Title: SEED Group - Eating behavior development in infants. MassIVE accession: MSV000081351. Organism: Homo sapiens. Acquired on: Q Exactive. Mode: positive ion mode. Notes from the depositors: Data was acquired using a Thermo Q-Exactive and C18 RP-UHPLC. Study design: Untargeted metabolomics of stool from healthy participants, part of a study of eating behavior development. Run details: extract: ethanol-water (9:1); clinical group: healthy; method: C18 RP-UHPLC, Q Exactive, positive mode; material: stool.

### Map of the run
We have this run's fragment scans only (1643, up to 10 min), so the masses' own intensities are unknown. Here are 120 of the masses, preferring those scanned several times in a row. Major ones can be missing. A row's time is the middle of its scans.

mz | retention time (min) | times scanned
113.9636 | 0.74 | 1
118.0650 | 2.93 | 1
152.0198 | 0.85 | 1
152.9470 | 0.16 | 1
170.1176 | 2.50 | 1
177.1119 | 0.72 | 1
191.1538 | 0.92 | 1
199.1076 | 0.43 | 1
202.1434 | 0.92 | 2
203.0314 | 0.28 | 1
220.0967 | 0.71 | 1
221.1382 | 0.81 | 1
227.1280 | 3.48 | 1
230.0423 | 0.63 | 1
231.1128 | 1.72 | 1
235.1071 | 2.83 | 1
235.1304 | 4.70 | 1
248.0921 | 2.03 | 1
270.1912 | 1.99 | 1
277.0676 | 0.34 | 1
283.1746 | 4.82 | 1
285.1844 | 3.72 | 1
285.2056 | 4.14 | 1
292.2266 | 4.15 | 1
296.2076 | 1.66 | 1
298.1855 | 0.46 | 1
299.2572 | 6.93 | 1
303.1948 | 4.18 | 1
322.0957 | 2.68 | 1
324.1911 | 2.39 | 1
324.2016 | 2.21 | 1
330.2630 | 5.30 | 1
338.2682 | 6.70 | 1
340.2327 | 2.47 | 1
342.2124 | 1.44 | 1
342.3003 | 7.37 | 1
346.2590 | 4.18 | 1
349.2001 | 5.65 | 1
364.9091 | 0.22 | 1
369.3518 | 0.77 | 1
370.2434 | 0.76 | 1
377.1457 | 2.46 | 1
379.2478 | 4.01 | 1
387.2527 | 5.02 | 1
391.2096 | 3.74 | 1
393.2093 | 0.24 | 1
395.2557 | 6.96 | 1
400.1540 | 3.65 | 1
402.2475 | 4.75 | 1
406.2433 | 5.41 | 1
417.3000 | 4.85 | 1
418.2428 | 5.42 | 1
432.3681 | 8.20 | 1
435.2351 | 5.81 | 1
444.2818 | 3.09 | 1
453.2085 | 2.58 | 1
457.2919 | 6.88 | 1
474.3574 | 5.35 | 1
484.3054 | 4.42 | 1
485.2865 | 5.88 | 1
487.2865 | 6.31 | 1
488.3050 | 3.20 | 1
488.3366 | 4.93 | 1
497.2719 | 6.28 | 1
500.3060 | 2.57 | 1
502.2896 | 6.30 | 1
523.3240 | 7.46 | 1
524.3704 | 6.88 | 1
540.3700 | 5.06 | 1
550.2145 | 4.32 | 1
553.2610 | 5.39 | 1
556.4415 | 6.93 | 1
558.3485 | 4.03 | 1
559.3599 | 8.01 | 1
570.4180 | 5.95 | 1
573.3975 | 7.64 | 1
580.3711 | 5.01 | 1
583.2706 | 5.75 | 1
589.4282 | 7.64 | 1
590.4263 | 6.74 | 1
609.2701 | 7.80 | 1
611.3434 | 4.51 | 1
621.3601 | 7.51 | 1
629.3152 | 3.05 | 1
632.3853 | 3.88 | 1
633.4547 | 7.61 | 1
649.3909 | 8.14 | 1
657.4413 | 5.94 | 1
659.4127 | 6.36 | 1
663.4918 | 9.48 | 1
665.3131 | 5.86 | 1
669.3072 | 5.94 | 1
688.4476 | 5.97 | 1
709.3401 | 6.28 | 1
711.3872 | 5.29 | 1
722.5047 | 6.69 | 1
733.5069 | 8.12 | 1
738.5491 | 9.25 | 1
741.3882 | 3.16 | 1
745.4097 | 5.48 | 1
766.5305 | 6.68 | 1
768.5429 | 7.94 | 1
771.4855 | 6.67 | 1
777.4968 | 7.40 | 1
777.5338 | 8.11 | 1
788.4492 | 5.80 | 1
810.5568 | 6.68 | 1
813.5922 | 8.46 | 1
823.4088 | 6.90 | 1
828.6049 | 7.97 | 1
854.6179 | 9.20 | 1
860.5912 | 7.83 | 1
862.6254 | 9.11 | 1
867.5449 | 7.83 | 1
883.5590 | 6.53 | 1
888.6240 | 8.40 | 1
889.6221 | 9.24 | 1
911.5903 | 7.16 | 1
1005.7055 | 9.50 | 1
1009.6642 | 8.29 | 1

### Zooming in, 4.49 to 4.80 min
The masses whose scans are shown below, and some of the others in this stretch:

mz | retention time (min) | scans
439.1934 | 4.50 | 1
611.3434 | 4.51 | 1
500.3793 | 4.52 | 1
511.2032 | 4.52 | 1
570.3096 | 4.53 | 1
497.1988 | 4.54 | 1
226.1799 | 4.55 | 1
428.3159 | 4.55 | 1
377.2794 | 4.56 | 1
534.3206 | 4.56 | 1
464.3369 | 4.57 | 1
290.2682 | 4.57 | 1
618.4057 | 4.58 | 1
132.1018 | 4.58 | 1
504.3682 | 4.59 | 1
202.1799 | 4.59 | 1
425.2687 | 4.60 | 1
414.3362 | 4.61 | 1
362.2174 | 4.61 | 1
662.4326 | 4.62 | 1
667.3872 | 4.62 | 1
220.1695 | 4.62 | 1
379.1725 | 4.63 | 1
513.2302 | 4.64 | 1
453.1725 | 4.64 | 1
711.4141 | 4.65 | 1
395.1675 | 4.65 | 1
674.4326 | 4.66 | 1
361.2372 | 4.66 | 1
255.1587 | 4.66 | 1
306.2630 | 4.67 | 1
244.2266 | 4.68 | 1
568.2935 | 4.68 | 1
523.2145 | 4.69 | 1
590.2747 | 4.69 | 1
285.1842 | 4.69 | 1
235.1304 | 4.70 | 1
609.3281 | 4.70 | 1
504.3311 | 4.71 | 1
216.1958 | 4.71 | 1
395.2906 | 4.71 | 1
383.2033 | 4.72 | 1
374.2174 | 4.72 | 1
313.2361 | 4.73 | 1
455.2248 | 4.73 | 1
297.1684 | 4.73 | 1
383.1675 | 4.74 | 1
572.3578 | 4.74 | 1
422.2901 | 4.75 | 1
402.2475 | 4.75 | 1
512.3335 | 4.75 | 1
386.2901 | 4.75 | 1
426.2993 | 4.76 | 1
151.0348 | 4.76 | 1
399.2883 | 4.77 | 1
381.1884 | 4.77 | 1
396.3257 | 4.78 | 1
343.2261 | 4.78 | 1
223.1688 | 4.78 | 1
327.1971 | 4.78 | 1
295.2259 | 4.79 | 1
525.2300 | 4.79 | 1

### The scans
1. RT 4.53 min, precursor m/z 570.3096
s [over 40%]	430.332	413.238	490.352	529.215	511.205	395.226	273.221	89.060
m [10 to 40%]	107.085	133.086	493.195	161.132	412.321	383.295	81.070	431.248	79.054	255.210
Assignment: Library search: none. Ranked ion formulas (unconfirmed): C29H50NO6P2+ 0.23. Losses from the precursor: SO3 to 490.352. Small ions: 161.132 C12H17+, 107.085 C8H11+, 89.060 C4H9O2+, 81.070 C6H9+, 79.054 C6H7+. Possible markers: 89.060 (polyethylene glycol unit).

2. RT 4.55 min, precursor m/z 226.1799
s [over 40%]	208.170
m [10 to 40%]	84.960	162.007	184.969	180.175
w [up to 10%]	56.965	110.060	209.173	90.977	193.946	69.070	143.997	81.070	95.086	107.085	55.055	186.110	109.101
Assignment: Composition C13H24NO2+; not identified further.
Peak assignments: 55.055 C4H7+; 69.070 C5H9+; 81.070 C6H9+; 95.086 C7H11+; 107.085 C8H11+; 110.060 C6H8NO+; 180.175 C12H22N+; 208.170 C13H22NO+

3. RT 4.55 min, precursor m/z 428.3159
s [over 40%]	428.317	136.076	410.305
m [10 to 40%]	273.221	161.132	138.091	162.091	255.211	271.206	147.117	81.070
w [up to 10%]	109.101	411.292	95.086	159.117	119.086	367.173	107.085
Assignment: Composition C27H42NO3+; not identified further. Class: Steroids and steroid derivatives.
Peak assignments: 81.070 C6H9+; 95.086 C7H11+; 107.085 C8H11+; 109.101 C8H13+; 119.086 C9H11+; 136.076 C8H10NO+; 138.091 C8H12NO+; 147.117 C11H15+; 159.117 C12H15+; 161.132 C12H17+; 162.091 C10H12NO+; 255.211 C19H27+; 271.206 C19H27O+; 273.221 C19H29O+; 410.305 C27H40NO2+; 411.292 C27H39O3+; 428.317 precursor

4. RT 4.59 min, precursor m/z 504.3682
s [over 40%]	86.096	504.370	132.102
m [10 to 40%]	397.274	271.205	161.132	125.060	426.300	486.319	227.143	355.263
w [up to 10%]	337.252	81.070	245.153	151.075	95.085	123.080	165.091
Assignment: C30H50NO5+; most likely C30H49NO5 as [M+H]+. No structure assigned. Class: Steroids and steroid derivatives.
Peak assignments: 81.070 C6H9+; 86.096 C5H12N+; 95.085 C7H11+; 123.080 C8H11O+; 125.060 C7H9O2+; 132.102 C6H14NO2+; 151.075 C9H11O2+; 161.132 C12H17+; 165.091 C10H13O2+; 227.143 C16H19O+; 245.153 C16H21O2+; 271.205 C19H27O+; 355.263 C24H35O2+; 426.300 C27H40NO3+; 504.370 precursor

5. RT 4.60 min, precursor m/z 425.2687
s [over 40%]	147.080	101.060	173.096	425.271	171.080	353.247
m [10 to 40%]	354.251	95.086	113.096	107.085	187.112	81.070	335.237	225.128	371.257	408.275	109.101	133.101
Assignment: Best ion formula, uncertain: C27H37O4+.
Peak assignments: 81.070 C6H9+; 95.086 C7H11+; 101.060 C5H9O2+; 107.085 C8H11+; 109.101 C8H13+; 113.096 C7H13O+; 147.080 C10H11O+; 171.080 C12H11O+; 173.096 C12H13O+; 187.112 C13H15O+; 225.128 C16H17O+; 335.237 C24H31O+; 353.247 C24H33O2+; 371.257 C24H35O3+; 425.271 precursor

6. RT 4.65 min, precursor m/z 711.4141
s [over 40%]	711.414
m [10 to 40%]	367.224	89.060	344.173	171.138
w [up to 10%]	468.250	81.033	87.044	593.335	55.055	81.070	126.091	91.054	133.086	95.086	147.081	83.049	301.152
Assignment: C32H64NaO15+; most likely C32H64O15 as [M+Na]+. No structure assigned. Another ion of the same compound would help confirm this.
Peak assignments: 55.055 C4H7+; 81.033 C5H5O+; 81.070 C6H9+; 83.049 C5H7O+; 87.044 C4H7O2+; 89.060 C4H9O2+; 91.054 C7H7+; 95.086 C7H11+; 147.081 C10H11O+; 171.138 C10H19O2+; 593.335 C25H53O15+; 711.414 precursor

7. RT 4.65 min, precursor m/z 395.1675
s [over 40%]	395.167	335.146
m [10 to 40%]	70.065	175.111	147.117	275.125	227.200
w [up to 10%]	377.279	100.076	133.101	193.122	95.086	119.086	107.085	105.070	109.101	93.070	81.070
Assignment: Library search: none. Formula: undetermined. Losses from the precursor: C2H4O2 to 335.146. Small ions: 147.117 C11H15+, 119.086 C9H11+, 109.101 C8H13+, 107.085 C8H11+, 105.070 C8H9+, 95.086 C7H11+, 93.070 C7H9+, 81.070 C6H9+, 70.065 C4H8N+. Possible markers: 70.065 (proline immonium).

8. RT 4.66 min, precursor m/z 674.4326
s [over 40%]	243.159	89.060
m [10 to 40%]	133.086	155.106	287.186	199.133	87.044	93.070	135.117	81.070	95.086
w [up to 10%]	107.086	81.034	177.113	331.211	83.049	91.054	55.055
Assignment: C31H64NO14+; most likely C31H60O14 as [M+NH4]+. No structure assigned.
Candidates for C31H60O14 [M+NH4]+, with the chance of each: O=C(O)CCCCCCCCCC(=O)OCCOCCOCCOCCOCCOCCOCCOCCOCCOCCO (in silico) (0.09); O=C(CCCCCCCCCC(=O)OCCOCCOCCOCCOCCOCCO)OCCOCCOCCOCCO (in silico) (0.03); not listed (0.88)
Peak assignments: 55.055 C4H7+; 81.034 C5H5O+; 81.070 C6H9+; 83.049 C5H7O+; 87.044 C4H7O2+; 89.060 C4H9O2+; 91.054 C7H7+; 93.070 C7H9+; 95.086 C7H11+; 107.086 C8H11+; 135.117 C10H15+; 155.106 C9H15O2+; 177.113 C8H17O4+; 199.133 C11H19O3+; 243.159 C13H23O4+; 287.186 C15H27O5+; 331.211 C17H31O6+

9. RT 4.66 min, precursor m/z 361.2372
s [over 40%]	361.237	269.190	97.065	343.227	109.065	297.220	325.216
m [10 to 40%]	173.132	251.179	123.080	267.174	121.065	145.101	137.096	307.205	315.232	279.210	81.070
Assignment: C22H33O4+; most likely C22H32O4 as [M+H]+. No structure assigned. Class: Steroids and steroid derivatives.
Candidates for C22H32O4 [M+H]+, with the chance of each: 9alpha-hydroxy-3-oxo-23,24-bisnorchol-4-en-22-oate, CC(C(=O)O)C1CCC2C3CCC4=CC(=O)CCC4(C)C3(O)CCC12C (0.10); CC(C(=O)O)C1CC2=CC(=O)CCC2(C)C2CCC3(C)C(O)CCC3C12 (0.03); not listed (0.87)
Peak assignments: 81.070 C6H9+; 97.065 C6H9O+; 109.065 C7H9O+; 121.065 C8H9O+; 123.080 C8H11O+; 137.096 C9H13O+; 145.101 C11H13+; 173.132 C13H17+; 251.179 C19H23+; 267.174 C19H23O+; 269.190 C19H25O+; 279.210 C21H27+; 297.220 C21H29O+; 307.205 C22H27O+; 315.232 C21H31O2+; 325.216 C22H29O2+; 343.227 C22H31O3+; 361.237 precursor

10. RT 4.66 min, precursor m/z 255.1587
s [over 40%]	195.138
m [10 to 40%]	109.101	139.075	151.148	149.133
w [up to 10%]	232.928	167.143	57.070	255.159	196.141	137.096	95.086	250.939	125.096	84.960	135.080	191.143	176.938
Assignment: C14H23O4+; most likely C14H22O4 as [M+H]+. No structure assigned.
Peak assignments: 57.070 C4H9+; 95.086 C7H11+; 109.101 C8H13+; 125.096 C8H13O+; 137.096 C9H13O+; 139.075 C8H11O2+; 149.133 C11H17+; 151.148 C11H19+; 167.143 C11H19O+; 195.138 C12H19O2+; 255.159 precursor

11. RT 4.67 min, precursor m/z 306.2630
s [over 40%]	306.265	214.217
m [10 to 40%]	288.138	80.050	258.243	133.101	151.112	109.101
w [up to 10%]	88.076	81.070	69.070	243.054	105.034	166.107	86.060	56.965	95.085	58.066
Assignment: Best ion formula, uncertain: C16H36NO4+. A better scan would help confirm this.
Candidates for C16H35NO4 [M+H]+, with the chance of each: 3-[decyl(2,3-dihydroxypropyl)amino]propane-1,2-diol, CCCCCCCCCCN(CC(O)CO)CC(O)CO (0.06); CCCCCCCCCC[N+]([O-])(CCO)CCOCCO (in silico) (0.04); not listed (0.90)
Peak assignments: 58.066 C3H8N+; 69.070 C5H9+; 80.050 C5H6N+; 81.070 C6H9+; 86.060 C4H8NO+; 88.076 C4H10NO+; 95.085 C7H11+; 109.101 C8H13+; 151.112 C10H15O+; 166.107 C6H16NO4+; 214.217 C13H28NO+; 258.243 C15H32NO2+; 306.265 precursor

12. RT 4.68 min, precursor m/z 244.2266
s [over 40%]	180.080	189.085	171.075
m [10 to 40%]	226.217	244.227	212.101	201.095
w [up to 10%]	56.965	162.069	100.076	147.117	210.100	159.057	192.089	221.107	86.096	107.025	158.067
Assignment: Best ion formula, uncertain: C14H30NO2+. Some main peaks are unassigned, so the spectrum may be mixed.

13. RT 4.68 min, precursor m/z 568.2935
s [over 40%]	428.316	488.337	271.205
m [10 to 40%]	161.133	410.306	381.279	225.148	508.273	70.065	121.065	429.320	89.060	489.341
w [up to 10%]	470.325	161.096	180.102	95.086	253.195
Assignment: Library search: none. Ranked ion formulas (unconfirmed): C29H46NO8S+ 0.43. Losses from the precursor: C2H4O2 to 508.273, SO3 to 488.337. Small ions: 161.133 C12H17+, 95.086 C7H11+, 89.060 C4H9O2+, 70.065 C4H8N+. Possible markers: 70.065 (proline immonium).

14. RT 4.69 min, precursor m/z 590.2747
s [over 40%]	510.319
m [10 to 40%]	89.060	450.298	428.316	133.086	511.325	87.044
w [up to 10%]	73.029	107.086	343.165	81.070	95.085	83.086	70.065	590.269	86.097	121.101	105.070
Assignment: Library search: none. Formula: undetermined. Losses from the precursor: SO3 to 510.319. Small ions: 107.086 C8H11+, 89.060 C4H9O2+, 87.044 C4H7O2+, 81.070 C6H9+, 73.029 C3H5O2+. Possible markers: 89.060 (polyethylene glycol unit).

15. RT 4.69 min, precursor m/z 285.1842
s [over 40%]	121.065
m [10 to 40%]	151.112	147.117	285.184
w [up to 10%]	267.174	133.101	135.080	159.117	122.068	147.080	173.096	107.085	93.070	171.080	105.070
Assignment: C19H24O2, seen as [M+H]+. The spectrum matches Androsta-1,4-Dien-3,17-Dione, CC12C=CC(=O)C=C1CCC1C2CCC2(C)C(=O)CCC12 (MSI level 2). Class: Steroids and steroid derivatives.
Peak assignments: 93.070 C7H9+; 105.070 C8H9+; 107.085 C8H11+; 121.065 C8H9O+; 135.080 C9H11O+; 147.080 C10H11O+; 147.117 C11H15+; 151.112 C10H15O+; 159.117 C12H15+; 171.080 C12H11O+; 173.096 C12H13O+; 267.174 C19H23O+; 285.184 precursor

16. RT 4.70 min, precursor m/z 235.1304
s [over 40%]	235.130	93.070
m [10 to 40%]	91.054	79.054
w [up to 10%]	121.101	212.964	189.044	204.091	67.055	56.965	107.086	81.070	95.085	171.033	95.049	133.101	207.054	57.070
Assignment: Best ion formula, uncertain: C12H20NaO3+. A better scan would help confirm this.
Peak assignments: 57.070 C4H9+; 67.055 C5H7+; 79.054 C6H7+; 81.070 C6H9+; 91.054 C7H7+; 93.070 C7H9+; 95.049 C6H7O+; 95.085 C7H11+; 107.086 C8H11+; 121.101 C9H13+; 235.130 precursor

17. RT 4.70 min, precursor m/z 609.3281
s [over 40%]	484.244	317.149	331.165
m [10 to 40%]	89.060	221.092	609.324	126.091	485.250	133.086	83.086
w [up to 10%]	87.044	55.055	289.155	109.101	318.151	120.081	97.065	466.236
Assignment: C33H45N4O7+; most likely C33H44N4O7 as [M+H]+. No structure assigned. Class: Tetrapyrroles and derivatives.
Peak assignments: 55.055 C4H7+; 83.086 C6H11+; 87.044 C4H7O2+; 109.101 C8H13+; 126.091 C7H12NO+; 221.092 C11H13N2O3+; 289.155 C16H21N2O3+; 317.149 C17H21N2O4+; 331.165 C18H23N2O4+; 484.244 C26H34N3O6+; 609.324 precursor

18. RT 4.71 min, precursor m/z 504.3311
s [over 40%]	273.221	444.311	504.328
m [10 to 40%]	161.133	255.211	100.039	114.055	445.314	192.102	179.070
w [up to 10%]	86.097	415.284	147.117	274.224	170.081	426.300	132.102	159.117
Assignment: Composition C29H46NO6+; not identified further. Class: Steroids and steroid derivatives.
Peak assignments: 86.097 C5H12N+; 100.039 C4H6NO2+; 114.055 C5H8NO2+; 132.102 C6H14NO2+; 147.117 C11H15+; 159.117 C12H15+; 161.133 C12H17+; 170.081 C8H12NO3+; 179.070 C10H11O3+; 192.102 C11H14NO2+; 255.211 C19H27+; 273.221 C19H29O+; 415.284 C26H39O4+; 426.300 C27H40NO3+; 444.311 C27H42NO4+; 504.328 precursor

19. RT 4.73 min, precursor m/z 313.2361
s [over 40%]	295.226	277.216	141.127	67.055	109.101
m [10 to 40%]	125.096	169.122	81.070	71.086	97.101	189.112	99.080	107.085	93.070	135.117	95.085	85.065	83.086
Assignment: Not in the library, but it fragments like FA 18:2;O offset by +15.9949 = +O. Likely C18H32O4, observed as [M+H]+. Treat the relationship as a lead only.
Peak assignments: 67.055 C5H7+; 71.086 C5H11+; 81.070 C6H9+; 83.086 C6H11+; 85.065 C5H9O+; 93.070 C7H9+; 95.085 C7H11+; 97.101 C7H13+; 99.080 C6H11O+; 107.085 C8H11+; 109.101 C8H13+; 125.096 C8H13O+; 135.117 C10H15+; 169.122 C10H17O2+; 189.112 C9H17O4+; 277.216 C18H29O2+; 295.226 C18H31O3+

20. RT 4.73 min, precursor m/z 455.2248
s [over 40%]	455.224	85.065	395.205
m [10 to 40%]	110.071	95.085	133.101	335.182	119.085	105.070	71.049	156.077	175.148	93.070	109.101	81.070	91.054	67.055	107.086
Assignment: C21H36NaO9+; most likely C21H36O9 as [M+Na]+. No structure assigned.
Peak assignments: 67.055 C5H7+; 71.049 C4H7O+; 81.070 C6H9+; 85.065 C5H9O+; 91.054 C7H7+; 93.070 C7H9+; 95.085 C7H11+; 105.070 C8H9+; 107.086 C8H11+; 109.101 C8H13+; 119.085 C9H11+; 175.148 C13H19+; 335.182 C17H28NaO5+; 455.224 precursor

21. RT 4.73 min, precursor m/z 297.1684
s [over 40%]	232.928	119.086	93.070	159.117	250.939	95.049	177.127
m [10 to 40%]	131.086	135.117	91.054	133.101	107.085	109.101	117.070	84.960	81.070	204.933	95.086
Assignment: Best ion formula, uncertain: C16H25O5+. This spectrum alone may not be enough to confirm it.
Peak assignments: 81.070 C6H9+; 91.054 C7H7+; 93.070 C7H9+; 95.049 C6H7O+; 95.086 C7H11+; 107.085 C8H11+; 109.101 C8H13+; 117.070 C9H9+; 119.086 C9H11+; 131.086 C10H11+; 135.117 C10H15+; 159.117 C12H15+; 177.127 C12H17O+

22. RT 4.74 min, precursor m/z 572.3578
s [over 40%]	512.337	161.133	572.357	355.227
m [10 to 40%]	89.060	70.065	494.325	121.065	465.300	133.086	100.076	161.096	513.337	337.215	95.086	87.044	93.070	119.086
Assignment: Composition C33H50NO7+; not identified further.
Peak assignments: 70.065 C4H8N+; 87.044 C4H7O2+; 93.070 C7H9+; 95.086 C7H11+; 100.076 C5H10NO+; 119.086 C9H11+; 121.065 C8H9O+; 161.096 C11H13O+; 161.133 C12H17+; 337.215 C23H29O2+; 355.227 C23H31O3+; 465.300 C30H41O4+; 494.325 C31H44NO4+; 512.337 C31H46NO5+; 572.357 precursor

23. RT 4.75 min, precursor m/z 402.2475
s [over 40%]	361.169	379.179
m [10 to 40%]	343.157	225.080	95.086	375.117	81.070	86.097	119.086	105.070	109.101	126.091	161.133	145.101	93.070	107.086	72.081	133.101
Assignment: Best ion formula, uncertain: C20H36NO7+. A better scan would help confirm this. Some main peaks are unassigned, so the spectrum may be mixed.

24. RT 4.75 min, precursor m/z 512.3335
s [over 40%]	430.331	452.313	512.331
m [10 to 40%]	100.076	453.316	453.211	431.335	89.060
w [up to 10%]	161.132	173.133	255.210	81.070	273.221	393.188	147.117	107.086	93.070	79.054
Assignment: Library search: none. Formula: undetermined. Losses from the precursor: C2H4O2 to 452.313. Small ions: 173.133 C13H17+, 161.132 C12H17+, 147.117 C11H15+, 107.086 C8H11+, 93.070 C7H9+, 89.060 C4H9O2+, 81.070 C6H9+, 79.054 C6H7+.

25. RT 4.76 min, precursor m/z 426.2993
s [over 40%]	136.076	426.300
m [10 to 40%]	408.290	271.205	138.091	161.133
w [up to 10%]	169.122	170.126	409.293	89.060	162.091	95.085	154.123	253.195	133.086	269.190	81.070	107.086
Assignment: Composition C27H40NO3+; not identified further. Class: Steroids and steroid derivatives.
Peak assignments: 95.085 C7H11+; 136.076 C8H10NO+; 138.091 C8H12NO+; 161.133 C12H17+; 162.091 C10H12NO+; 169.122 C10H17O2+; 271.205 C19H27O+; 408.290 C27H38NO2+; 426.300 precursor

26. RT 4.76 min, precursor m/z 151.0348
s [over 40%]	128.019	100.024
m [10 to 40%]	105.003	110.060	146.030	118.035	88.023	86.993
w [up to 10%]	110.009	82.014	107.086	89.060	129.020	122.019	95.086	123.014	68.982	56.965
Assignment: Reads as magnesium adduct ion (MgC5H7N2O2+). A better scan would help confirm this.

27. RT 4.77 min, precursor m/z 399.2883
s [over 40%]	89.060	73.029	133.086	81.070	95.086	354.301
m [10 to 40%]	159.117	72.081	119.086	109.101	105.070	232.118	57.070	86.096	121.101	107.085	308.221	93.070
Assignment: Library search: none. Formula: undetermined. Small ions: 159.117 C12H15+, 121.101 C9H13+, 119.086 C9H11+, 109.101 C8H13+, 107.085 C8H11+, 105.070 C8H9+, 95.086 C7H11+, 93.070 C7H9+, 89.060 C4H9O2+, 86.096 C5H12N+, 81.070 C6H9+, 73.029 C3H5O2+, 72.081 C4H10N+, 57.070 C4H9+. Possible markers: 89.060 (polyethylene glycol unit), 86.096 (leucine or isoleucine immonium).

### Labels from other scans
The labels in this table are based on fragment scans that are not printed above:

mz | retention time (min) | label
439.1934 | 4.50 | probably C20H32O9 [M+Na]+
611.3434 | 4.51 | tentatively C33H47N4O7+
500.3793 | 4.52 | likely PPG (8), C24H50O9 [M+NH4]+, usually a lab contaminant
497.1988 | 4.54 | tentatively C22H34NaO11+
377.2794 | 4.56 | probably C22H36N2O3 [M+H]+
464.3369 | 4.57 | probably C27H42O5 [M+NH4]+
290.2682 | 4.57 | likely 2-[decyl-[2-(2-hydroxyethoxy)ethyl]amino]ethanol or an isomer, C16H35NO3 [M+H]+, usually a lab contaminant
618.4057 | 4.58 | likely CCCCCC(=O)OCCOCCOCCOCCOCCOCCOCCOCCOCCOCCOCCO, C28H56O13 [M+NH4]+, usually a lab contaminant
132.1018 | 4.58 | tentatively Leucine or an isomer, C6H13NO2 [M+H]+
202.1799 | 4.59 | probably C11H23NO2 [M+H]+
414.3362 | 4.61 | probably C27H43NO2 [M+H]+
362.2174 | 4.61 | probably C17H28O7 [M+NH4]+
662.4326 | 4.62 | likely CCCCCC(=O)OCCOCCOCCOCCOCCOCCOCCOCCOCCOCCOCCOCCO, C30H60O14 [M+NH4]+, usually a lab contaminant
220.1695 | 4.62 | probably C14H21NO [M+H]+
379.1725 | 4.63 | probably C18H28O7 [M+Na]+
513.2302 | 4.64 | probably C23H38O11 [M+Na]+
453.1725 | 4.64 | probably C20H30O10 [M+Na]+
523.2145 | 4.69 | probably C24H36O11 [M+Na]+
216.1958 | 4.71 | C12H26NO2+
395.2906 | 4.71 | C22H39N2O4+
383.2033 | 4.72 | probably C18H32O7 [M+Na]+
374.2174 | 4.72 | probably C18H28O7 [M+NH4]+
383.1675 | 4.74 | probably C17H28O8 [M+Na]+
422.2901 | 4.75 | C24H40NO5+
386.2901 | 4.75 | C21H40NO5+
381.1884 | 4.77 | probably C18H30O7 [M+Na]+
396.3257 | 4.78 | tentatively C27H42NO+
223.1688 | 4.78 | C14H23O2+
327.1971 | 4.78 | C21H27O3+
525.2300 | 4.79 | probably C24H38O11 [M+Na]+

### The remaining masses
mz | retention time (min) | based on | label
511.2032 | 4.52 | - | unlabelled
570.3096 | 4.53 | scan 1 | unlabelled
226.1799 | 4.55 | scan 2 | C13H24NO2+
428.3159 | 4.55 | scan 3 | C27H42NO3+
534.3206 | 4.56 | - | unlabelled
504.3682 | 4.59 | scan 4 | probably C30H49NO5 [M+H]+
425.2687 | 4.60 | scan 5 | tentatively C27H37O4+
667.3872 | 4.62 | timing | probably [M+Na]+ of the molecule that gives 662.4326 (C30H60O14), usually a lab contaminant
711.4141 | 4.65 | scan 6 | probably C32H64O15 [M+Na]+
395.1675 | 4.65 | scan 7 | unlabelled
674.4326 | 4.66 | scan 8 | probably C31H60O14 [M+NH4]+
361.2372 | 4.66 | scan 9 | probably C22H32O4 [M+H]+
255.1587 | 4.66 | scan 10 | probably C14H22O4 [M+H]+
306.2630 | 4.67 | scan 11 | tentatively C16H36NO4+
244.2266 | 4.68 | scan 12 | tentatively C14H30NO2+ (the spectrum may be mixed)
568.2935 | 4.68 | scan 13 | unlabelled
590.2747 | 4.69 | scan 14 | unlabelled
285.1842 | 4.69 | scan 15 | putatively Androsta-1,4-Dien-3,17-Dione, C19H24O2 [M+H]+
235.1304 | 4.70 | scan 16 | tentatively C12H20NaO3+
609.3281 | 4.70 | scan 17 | probably C33H44N4O7 [M+H]+
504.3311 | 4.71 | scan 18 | C29H46NO6+
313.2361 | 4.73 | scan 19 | probably C18H32O4 [M+H]+
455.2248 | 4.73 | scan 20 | probably C21H36O9 [M+Na]+
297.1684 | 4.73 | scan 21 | tentatively C16H25O5+
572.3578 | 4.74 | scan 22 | C33H50NO7+
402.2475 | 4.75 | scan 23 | tentatively C20H36NO7+ (the spectrum may be mixed)
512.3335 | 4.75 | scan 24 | unlabelled
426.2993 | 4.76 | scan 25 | C27H40NO3+
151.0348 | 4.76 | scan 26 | probably a magnesium adduct ion
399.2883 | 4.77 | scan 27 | unlabelled
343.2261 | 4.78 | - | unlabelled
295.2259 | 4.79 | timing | probably [M+H-H2O]+ of the molecule that gives 313.2361 (C18H32O4)

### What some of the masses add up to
- At 4.62 min, 2 masses probably come from one molecule, likely CCCCCC(=O)OCCOCCOCCOCCOCCOCCOCCOCCOCCOCCOCCOCCO (C30H60O14), usually a lab contaminant: 662.4326 [M+NH4]+ and 667.3872 [M+Na]+.
- At 4.73 min, 2 masses probably come from one molecule, C18H32O4: 313.2361 [M+H]+ and 295.2259 [M+H-H2O]+.